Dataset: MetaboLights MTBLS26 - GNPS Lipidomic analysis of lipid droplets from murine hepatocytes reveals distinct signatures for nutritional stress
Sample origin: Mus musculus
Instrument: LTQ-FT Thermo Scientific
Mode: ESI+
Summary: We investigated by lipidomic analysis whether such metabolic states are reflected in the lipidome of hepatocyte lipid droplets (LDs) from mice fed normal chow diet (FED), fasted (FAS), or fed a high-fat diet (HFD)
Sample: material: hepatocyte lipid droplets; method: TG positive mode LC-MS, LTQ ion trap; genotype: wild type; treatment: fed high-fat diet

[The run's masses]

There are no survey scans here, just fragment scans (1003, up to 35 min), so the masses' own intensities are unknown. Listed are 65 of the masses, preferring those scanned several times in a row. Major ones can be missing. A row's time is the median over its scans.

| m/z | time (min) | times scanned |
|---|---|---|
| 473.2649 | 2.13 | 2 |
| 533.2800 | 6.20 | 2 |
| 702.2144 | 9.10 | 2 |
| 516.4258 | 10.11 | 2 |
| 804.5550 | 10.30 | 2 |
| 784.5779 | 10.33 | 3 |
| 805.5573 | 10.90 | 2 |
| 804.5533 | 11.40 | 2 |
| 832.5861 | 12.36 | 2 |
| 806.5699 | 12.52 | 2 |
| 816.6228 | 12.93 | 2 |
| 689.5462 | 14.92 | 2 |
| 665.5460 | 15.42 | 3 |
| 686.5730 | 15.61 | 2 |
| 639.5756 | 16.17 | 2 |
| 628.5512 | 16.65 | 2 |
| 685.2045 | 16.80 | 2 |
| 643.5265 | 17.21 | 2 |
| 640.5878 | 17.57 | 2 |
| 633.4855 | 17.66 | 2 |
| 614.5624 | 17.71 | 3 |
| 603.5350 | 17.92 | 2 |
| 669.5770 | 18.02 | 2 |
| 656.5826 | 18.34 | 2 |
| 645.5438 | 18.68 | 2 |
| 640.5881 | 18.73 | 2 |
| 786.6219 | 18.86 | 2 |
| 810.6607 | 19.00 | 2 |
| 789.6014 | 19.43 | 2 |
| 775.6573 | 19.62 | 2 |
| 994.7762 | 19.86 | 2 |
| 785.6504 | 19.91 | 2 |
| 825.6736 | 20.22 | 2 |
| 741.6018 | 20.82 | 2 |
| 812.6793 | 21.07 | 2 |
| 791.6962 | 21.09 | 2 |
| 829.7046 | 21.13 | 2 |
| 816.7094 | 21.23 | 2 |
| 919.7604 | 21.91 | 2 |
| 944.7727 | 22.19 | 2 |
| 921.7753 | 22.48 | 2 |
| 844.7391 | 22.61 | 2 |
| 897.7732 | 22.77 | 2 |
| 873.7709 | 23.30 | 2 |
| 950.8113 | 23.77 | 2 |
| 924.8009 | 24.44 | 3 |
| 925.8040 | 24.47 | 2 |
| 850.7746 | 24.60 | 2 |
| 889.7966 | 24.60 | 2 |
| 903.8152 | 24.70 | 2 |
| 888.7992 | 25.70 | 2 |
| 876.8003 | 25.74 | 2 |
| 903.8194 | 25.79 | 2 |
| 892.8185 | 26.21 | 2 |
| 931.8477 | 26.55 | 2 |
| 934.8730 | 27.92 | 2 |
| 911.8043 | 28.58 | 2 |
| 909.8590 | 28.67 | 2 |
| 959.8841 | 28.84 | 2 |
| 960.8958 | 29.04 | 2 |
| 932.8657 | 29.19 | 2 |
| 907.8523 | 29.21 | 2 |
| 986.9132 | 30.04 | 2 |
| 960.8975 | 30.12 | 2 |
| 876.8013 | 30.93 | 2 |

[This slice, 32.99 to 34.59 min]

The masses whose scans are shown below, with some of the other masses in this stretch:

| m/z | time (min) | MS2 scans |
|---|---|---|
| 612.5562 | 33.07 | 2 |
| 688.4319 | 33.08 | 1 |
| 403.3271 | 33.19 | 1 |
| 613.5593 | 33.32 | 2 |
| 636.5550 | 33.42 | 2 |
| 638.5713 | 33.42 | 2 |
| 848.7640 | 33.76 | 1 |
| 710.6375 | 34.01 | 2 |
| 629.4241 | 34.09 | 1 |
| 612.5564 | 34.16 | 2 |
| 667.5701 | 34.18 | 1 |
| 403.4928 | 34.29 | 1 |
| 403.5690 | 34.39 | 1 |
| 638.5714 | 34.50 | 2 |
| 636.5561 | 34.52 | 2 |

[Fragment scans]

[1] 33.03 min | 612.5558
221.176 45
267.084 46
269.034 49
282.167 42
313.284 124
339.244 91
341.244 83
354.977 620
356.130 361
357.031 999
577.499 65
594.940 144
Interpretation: Tentative composition C37H74NO5+. A better scan would help confirm this. Much of the strong signal is not assigned to this ion.

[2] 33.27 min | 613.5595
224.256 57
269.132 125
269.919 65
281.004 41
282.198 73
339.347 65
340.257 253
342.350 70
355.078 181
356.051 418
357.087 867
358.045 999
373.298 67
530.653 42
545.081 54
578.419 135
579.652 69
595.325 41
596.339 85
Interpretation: Tentative composition C37H74NO5+. The selected precursor is its M+1 isotope peak.

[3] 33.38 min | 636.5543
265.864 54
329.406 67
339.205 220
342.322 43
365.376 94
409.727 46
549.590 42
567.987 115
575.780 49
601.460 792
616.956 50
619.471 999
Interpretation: Tentative composition C39H74NO5+. A better scan would help confirm this. Much of the strong signal is not assigned to this ion.

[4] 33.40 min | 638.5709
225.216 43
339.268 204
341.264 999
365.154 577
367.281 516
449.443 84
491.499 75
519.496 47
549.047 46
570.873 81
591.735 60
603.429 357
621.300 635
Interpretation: Tentative composition C39H76NO5+. A better scan would help confirm this. Much of the strong signal is not assigned to this ion.

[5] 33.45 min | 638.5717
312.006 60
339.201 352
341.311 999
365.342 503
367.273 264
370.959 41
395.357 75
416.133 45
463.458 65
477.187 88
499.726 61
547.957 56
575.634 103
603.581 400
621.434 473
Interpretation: Tentative composition C39H76NO5+. (p = 0.74).
Peaks:
365.342 = C24H45O2+

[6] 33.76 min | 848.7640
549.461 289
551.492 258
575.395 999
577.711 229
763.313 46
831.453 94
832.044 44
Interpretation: Tentative composition C53H102NO6+. A better scan would help confirm this. Much of the strong signal is not assigned to this ion.

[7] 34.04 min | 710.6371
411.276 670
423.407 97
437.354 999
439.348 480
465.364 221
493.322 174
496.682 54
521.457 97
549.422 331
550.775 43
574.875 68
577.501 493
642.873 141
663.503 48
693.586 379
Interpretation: Tentative composition C43H84NO6+. A better scan would help confirm this. Much of the strong signal is not assigned to this ion.

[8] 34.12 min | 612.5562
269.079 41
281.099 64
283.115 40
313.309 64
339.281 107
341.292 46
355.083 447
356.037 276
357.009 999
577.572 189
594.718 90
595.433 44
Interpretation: Tentative composition C37H74NO5+. A better scan would help confirm this. Much of the strong signal is not assigned to this ion.

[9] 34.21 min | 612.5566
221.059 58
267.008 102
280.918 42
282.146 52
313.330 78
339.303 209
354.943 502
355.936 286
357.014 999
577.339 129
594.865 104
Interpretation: Tentative composition C37H74NO5+. A better scan would help confirm this. Much of the strong signal is not assigned to this ion.

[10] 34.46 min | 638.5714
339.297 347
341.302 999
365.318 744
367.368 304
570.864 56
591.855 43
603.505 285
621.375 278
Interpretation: Tentative composition C39H76NO5+.

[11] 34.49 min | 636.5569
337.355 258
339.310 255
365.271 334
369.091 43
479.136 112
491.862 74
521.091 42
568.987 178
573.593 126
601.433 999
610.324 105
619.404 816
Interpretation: Tentative composition C39H74NO5+. A better scan would help confirm this. Much of the strong signal is not assigned to this ion.

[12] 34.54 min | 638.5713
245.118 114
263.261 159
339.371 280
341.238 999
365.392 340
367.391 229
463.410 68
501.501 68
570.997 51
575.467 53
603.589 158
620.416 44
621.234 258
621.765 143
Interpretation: Tentative composition C39H76NO5+. A better scan would help confirm this.

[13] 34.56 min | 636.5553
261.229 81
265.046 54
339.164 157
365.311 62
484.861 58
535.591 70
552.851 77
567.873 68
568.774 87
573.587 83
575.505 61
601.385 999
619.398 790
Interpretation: Tentative composition C39H74NO5+. A better scan would help confirm this. Much of the strong signal is not assigned to this ion.

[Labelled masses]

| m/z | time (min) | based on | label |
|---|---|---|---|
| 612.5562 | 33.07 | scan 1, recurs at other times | tentatively C37H74NO5+ (the spectrum may be mixed) (perhaps background, or a peak's tail) |
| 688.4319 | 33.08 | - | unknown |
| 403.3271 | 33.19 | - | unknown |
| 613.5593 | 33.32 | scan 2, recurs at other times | perhaps an isotope peak of C37H74NO5+ (perhaps background, or a peak's tail) |
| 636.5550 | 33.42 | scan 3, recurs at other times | tentatively C39H74NO5+ (the spectrum may be mixed) (perhaps background, or a peak's tail) |
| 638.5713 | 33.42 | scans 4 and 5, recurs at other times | tentatively C39H76NO5+ (the spectrum may be mixed) (perhaps background, or a peak's tail) |
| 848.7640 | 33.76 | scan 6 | tentatively C53H102NO6+ (the spectrum may be mixed) |
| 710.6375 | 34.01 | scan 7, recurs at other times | tentatively C43H84NO6+ (the spectrum may be mixed) (perhaps background, or a peak's tail) |
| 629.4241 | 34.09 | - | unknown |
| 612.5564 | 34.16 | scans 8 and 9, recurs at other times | tentatively C37H74NO5+ (the spectrum may be mixed) (perhaps background, or a peak's tail) |
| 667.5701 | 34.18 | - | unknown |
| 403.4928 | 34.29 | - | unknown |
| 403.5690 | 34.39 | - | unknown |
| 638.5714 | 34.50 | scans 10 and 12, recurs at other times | tentatively C39H76NO5+ (perhaps background, or a peak's tail) |
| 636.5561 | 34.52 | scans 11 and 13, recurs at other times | tentatively C39H74NO5+ (the spectrum may be mixed) (perhaps background, or a peak's tail) |